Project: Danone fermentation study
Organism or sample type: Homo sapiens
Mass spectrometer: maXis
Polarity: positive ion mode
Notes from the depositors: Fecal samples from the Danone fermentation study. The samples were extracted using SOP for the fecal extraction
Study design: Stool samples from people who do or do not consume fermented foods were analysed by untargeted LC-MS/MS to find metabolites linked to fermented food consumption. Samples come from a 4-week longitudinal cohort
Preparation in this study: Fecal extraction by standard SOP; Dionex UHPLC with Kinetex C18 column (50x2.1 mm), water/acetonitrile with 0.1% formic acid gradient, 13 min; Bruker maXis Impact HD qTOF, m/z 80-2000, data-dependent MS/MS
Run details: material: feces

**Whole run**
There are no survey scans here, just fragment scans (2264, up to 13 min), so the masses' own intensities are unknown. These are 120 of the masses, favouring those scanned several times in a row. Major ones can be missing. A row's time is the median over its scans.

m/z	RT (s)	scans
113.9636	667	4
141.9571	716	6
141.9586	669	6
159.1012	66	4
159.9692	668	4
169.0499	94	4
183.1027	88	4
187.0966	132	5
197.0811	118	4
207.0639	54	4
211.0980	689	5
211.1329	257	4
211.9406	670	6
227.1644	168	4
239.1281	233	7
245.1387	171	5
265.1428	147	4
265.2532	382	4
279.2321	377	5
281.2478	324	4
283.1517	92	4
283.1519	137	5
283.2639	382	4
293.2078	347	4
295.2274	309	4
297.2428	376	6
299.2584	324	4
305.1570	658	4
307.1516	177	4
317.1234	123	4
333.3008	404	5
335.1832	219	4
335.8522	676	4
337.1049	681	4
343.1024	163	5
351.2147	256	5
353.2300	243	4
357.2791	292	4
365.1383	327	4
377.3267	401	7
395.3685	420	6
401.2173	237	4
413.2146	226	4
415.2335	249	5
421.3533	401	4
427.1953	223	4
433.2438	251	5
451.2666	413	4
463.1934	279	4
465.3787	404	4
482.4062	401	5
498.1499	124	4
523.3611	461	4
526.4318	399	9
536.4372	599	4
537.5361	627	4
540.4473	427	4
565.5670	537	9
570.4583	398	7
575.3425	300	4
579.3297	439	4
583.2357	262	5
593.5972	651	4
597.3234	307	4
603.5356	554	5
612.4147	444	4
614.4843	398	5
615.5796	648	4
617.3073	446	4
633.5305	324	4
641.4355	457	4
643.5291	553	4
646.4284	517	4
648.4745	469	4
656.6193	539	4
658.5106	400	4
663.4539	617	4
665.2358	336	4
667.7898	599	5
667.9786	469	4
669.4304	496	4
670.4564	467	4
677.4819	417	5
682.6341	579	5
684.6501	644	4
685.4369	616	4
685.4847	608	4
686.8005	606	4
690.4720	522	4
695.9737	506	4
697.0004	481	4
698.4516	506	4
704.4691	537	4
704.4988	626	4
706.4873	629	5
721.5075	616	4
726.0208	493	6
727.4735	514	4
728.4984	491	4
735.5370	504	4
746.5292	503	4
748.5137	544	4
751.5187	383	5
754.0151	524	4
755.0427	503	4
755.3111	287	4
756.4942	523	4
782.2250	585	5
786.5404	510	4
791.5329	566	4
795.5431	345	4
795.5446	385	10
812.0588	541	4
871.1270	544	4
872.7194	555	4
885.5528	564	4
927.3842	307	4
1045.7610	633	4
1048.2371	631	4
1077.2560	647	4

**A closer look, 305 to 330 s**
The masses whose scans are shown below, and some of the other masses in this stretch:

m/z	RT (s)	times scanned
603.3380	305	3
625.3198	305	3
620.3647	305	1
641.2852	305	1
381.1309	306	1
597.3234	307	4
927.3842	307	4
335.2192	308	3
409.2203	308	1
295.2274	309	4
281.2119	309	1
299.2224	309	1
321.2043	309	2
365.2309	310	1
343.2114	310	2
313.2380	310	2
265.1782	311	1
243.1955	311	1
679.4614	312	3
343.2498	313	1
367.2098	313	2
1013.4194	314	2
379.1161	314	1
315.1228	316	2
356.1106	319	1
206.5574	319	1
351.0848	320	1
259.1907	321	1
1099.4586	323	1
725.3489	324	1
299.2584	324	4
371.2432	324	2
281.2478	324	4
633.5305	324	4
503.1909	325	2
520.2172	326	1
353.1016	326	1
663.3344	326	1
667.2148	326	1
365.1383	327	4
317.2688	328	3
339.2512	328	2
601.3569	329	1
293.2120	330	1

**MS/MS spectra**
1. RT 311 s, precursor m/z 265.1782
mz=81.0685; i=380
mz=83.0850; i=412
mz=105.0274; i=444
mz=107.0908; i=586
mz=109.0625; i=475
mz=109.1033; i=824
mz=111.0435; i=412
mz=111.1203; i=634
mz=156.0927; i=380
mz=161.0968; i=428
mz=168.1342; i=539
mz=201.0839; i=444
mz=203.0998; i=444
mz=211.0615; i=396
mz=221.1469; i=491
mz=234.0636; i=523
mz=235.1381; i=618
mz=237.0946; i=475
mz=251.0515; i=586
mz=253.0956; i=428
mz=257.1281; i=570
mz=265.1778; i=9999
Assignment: Best ion formula, uncertain: C14H26NaO3+. Another ion of the same compound would help confirm this.

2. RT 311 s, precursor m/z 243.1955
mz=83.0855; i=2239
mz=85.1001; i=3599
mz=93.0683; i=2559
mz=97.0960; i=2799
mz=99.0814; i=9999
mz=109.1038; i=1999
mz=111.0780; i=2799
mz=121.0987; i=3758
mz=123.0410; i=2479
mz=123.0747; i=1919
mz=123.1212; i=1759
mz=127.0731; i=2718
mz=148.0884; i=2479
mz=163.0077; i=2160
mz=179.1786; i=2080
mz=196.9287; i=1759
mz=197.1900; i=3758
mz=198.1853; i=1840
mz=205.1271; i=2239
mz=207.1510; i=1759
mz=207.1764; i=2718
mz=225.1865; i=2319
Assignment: Ion formula C14H27O3+; adduct and structure open.

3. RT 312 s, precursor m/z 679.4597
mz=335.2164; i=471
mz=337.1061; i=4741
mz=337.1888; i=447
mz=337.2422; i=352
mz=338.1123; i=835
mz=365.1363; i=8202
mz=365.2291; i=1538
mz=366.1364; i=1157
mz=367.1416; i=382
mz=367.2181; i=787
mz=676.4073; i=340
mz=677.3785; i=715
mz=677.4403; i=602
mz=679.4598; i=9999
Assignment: Best ion formula, uncertain: C33H68NaO12+. Another ion of the same compound would help confirm this.

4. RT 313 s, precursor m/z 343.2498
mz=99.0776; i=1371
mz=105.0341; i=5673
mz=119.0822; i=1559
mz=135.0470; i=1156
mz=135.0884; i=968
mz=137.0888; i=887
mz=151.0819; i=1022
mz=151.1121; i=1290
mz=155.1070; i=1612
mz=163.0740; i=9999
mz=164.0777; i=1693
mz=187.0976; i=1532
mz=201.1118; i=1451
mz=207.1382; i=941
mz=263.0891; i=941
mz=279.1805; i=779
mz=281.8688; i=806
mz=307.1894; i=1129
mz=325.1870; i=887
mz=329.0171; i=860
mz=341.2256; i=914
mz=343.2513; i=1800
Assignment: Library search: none. No formula scored well. Low-mass fragments fit 155.1070 C9H15O2+, 151.1121 C10H15O+.

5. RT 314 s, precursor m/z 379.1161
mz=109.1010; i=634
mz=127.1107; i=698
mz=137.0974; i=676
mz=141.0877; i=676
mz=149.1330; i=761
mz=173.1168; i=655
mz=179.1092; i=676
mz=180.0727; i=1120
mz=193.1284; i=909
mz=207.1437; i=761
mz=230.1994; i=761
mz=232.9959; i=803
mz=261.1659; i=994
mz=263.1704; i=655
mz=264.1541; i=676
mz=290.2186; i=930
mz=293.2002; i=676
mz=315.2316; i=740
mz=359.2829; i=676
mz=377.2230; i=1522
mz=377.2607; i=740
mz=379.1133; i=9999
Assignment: Best ion formula, uncertain: C20H20NaO6+. A better scan would help confirm this.

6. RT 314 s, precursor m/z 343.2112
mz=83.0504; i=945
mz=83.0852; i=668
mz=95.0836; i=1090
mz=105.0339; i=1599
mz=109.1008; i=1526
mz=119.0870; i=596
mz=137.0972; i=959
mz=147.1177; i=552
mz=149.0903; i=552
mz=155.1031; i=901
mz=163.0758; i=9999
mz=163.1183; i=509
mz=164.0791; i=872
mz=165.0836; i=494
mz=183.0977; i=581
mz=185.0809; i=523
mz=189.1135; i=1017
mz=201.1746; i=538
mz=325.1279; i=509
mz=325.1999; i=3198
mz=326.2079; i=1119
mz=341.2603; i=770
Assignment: Best ion formula, uncertain: C18H31O6+.
Peak formulas, by exact mass: 83.0852 C6H11+; 105.0339 C7H5O+; 109.1008 C8H13+; 137.0972 C9H13O+; 147.1177 C11H15+; 163.0758 C10H11O2+; 185.0809 C9H13O4+; 325.1999 C18H29O5+ (H2O lost); 326.2079 C18H30O5+•

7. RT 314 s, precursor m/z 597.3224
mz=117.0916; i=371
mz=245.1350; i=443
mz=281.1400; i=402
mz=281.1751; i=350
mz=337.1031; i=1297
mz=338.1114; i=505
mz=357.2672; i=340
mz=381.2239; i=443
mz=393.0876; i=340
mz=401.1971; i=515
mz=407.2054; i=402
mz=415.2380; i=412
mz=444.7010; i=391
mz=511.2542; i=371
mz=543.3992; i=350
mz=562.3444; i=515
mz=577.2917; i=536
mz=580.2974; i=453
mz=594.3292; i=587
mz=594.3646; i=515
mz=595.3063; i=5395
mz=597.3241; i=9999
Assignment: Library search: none. No formula scored well. Low-mass fragments fit 117.0916 C6H13O2+.

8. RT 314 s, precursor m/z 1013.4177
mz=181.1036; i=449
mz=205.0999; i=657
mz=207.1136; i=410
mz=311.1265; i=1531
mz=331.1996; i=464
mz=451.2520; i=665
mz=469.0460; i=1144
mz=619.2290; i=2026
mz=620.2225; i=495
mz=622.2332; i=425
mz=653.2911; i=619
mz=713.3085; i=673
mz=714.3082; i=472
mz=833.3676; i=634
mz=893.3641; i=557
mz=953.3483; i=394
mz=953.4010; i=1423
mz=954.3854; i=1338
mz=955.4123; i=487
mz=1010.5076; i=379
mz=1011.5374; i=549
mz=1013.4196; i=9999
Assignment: Best ion formula, uncertain: C46H70NaO23+. A better scan would help confirm this.
Peak formulas, by exact mass: 619.2290 C20H43O21+; 653.2911 C34H46NaO11+; 713.3085 C27H53O21+; 1013.4196 C46H70NaO23+ precursor

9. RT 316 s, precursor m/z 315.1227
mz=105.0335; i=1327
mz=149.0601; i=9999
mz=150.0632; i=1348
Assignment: [M+H]+ of C18H18O5; best candidate, uncertain: Diethylene glycol dibenzoate, O=C(OCCOCCOC(=O)c1ccccc1)c1ccccc1.
Structure candidates for C18H18O5 [M+H]+, most likely first: Diethylene glycol dibenzoate, O=C(OCCOCCOC(=O)c1ccccc1)c1ccccc1: 0.62; none of these: 0.38
Peak formulas, by exact mass: 105.0335 C7H5O+; 149.0601 C9H9O2+

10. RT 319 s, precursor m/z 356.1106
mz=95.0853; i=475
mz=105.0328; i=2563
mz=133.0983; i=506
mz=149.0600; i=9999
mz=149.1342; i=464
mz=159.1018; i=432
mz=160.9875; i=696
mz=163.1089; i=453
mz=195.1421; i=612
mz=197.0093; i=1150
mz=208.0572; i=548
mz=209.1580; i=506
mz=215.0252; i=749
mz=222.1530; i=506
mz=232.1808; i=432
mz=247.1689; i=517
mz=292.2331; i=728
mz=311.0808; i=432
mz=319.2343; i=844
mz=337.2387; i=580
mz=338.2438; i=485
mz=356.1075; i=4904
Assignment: Best ion formula, uncertain: C17H19NNaO6+.
Peak formulas, by exact mass: 95.0853 C7H11+; 105.0328 C7H5O+; 149.0600 C9H9O2+; 159.1018 C8H15O3+; 197.0093 C8H5O6+; 208.0572 C8H11NNaO4+; 356.1075 C17H19NNaO6+ precursor

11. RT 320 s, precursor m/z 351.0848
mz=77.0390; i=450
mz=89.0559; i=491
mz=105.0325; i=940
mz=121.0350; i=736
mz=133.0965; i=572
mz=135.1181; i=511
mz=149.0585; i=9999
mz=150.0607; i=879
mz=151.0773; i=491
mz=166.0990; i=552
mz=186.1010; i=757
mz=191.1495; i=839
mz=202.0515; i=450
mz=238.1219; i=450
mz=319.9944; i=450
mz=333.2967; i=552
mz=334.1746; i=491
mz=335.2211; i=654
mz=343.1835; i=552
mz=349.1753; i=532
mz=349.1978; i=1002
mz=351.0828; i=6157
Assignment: Best ion formula, uncertain: C18H16NaO6+. A better scan would help confirm this.

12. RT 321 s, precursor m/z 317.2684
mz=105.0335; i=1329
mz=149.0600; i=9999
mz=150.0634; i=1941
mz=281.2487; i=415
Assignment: C18H37O4+; most likely C18H36O4 as [M+H]+. No structure assigned.

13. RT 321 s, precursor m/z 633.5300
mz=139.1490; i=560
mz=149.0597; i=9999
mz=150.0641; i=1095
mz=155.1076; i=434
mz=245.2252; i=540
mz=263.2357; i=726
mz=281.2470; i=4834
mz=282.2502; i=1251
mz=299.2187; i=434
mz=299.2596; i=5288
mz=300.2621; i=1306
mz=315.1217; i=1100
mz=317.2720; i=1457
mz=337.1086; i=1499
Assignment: Appears at about the same time as scan 12, and together they fit one molecule, C18H36O4, as [M+H]+ there and [2M+H]+ here. The ion is then C36H73O8+.
Peak formulas, by exact mass: 139.1490 C10H19+; 149.0597 C9H9O2+; 155.1076 C9H15O2+; 245.2252 C18H29+; 263.2357 C18H31O+; 281.2470 C18H33O2+; 299.2596 C18H35O3+

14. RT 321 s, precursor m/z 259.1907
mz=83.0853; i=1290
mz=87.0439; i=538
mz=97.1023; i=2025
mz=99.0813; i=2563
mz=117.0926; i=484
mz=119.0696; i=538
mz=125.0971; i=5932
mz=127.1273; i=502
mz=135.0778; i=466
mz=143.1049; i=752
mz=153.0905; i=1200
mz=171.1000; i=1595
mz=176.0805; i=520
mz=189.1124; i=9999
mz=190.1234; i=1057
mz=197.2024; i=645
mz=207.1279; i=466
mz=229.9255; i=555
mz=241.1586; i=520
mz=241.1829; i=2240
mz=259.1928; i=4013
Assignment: Best ion formula, uncertain: C14H27O4+. Likely class: Fatty Acyls.
Structure candidates for C14H26O4 [M+H]+, most likely first: 9-(3-methylbutoxy)-9-oxononanoic acid, CC(C)CCOC(=O)CCCCCCCC(=O)O: 0.23; 9-oxo-9-pentoxynonanoic acid, CCCCCOC(=O)CCCCCCCC(=O)O: 0.10; none of these: 0.67
Peak formulas, by exact mass: 83.0853 C6H11+; 87.0439 C4H7O2+; 99.0813 C6H11O+; 119.0696 C5H11O3+; 125.0971 C8H13O+; 189.1124 C9H17O4+ (C5H10 lost); 259.1928 C14H27O4+ precursor

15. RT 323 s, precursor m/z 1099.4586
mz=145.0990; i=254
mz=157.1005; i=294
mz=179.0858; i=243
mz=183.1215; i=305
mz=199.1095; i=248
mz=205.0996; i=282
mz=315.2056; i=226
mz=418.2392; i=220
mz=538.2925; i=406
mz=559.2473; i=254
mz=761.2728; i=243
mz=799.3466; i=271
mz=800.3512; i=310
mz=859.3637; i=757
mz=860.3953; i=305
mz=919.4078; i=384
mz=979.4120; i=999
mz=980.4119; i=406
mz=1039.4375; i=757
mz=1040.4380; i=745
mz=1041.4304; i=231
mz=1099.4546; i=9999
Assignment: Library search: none. No formula scored well. Losses from the precursor: C2H4O2 to 1039.4375. Low-mass fragments fit 157.1005 C12H13+.

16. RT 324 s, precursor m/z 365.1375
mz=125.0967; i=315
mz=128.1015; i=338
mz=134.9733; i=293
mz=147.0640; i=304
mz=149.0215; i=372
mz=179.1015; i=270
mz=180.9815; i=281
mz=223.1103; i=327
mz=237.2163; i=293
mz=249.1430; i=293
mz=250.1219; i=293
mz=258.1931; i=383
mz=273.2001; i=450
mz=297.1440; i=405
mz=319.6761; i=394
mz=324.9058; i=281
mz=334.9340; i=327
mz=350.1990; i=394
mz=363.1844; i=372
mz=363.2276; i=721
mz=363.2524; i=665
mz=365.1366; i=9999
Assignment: Best ion formula, uncertain: C20H22NaO5+. A better scan would help confirm this.

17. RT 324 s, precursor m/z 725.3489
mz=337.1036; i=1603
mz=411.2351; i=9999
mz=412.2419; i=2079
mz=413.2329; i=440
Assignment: Best ion formula, uncertain: C38H54NaO12+.
Peak formulas, by exact mass: 337.1036 C18H18NaO5+; 411.2351 C20H36NaO7+; 413.2329 C25H33O5+

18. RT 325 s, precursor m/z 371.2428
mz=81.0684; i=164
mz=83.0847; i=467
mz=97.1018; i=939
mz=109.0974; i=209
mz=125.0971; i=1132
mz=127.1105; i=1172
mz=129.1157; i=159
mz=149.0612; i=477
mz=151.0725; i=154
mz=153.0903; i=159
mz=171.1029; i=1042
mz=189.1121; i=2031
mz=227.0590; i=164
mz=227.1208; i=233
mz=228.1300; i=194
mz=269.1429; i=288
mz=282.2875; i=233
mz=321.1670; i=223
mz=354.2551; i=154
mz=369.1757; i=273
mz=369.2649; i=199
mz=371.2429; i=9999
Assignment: Best ion formula, uncertain: C20H35O6+. A better scan would help confirm this.
Peak formulas, by exact mass: 83.0847 C6H11+; 97.1018 C7H13+; 125.0971 C8H13O+; 153.0903 C9H13O2+; 189.1121 C9H17O4+; 371.2429 C20H35O6+ precursor

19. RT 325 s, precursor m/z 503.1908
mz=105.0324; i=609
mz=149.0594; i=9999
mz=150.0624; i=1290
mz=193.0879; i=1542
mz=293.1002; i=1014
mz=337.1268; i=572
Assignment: Best ion formula, uncertain: C26H31O10+. Another ion of the same compound would help confirm this.
Peak formulas, by exact mass: 149.0594 C9H9O2+; 337.1268 C17H21O7+

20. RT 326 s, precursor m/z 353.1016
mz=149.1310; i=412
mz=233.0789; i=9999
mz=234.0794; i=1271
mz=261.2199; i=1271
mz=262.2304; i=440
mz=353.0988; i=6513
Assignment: C18H18NaO6+; most likely C18H18O6 as [M+Na]+. No structure assigned.
Structure candidates for C18H18O6 [M+Na]+, most likely first: O=C(OCCOCCOC(=O)c1ccccc1O)c1ccccc1 (in silico): 0.19; none of these: 0.81
Peak formulas, by exact mass: 233.0789 C11H14NaO4+; 353.0988 C18H18NaO6+ precursor

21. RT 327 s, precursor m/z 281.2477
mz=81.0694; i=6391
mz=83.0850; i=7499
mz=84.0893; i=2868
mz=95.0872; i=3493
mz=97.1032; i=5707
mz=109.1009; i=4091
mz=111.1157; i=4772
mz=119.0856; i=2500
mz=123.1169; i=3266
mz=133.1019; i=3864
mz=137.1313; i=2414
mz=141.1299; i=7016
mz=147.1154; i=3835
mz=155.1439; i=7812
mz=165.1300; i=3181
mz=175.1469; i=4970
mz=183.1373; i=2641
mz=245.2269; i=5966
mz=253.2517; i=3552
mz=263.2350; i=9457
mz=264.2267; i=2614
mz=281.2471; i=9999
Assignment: Ion formula C18H33O2+; adduct and structure open. A better scan would help confirm this.

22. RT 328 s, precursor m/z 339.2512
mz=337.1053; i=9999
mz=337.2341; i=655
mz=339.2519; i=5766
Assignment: Appears at about the same time as scan 12, and the two masses fit one molecule, C18H36O4, as [M+H]+ there and [M+Na]+ here. The ion is then C18H36NaO4+.

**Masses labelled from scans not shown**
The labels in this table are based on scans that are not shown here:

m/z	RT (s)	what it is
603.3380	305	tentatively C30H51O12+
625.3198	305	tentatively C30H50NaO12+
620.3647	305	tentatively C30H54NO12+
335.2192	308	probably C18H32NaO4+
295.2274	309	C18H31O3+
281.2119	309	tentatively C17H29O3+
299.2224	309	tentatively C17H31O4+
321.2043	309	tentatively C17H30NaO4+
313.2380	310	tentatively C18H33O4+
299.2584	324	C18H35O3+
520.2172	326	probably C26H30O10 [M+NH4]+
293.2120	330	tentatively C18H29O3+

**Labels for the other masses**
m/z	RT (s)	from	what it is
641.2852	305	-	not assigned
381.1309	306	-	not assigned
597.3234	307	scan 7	not assigned
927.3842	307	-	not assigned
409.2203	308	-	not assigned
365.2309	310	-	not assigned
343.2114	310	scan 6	tentatively C18H31O6+
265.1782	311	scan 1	tentatively C14H26NaO3+
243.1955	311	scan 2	probably C14H27O3+
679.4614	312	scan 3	tentatively C33H68NaO12+
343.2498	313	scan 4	not assigned
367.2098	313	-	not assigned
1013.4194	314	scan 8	tentatively C46H70NaO23+
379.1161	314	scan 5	tentatively C20H20NaO6+
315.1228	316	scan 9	tentatively Diethylene glycol dibenzoate, C18H18O5 [M+H]+, usually a lab contaminant
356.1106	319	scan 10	tentatively C17H19NNaO6+
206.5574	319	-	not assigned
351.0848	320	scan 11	tentatively C18H16NaO6+
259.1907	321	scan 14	tentatively C14H27O4+
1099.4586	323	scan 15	not assigned
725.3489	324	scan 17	tentatively C38H54NaO12+
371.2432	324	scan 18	tentatively C20H35O6+
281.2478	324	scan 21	probably C18H33O2+
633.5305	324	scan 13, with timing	probably [2M+H]+ of the molecule that gives 317.2688 (C18H36O4)
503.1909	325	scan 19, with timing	probably [M+H]+ of the molecule that gives 520.2172 (C26H30O10)
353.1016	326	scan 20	probably C18H18O6 [M+Na]+
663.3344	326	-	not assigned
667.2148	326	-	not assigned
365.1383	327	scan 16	tentatively C20H22NaO5+
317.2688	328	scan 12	probably C18H36O4 [M+H]+
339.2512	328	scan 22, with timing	probably [M+Na]+ of the molecule that gives 317.2688 (C18H36O4)
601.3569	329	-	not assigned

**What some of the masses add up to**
- At 326 s, 2 masses probably come from one molecule, C26H30O10: 520.2172 [M+NH4]+ and 503.1909 [M+H]+.
- At 328 s, 3 masses probably come from one molecule, C18H36O4: 317.2688 [M+H]+, 339.2512 [M+Na]+ and 633.5305 [2M+H]+.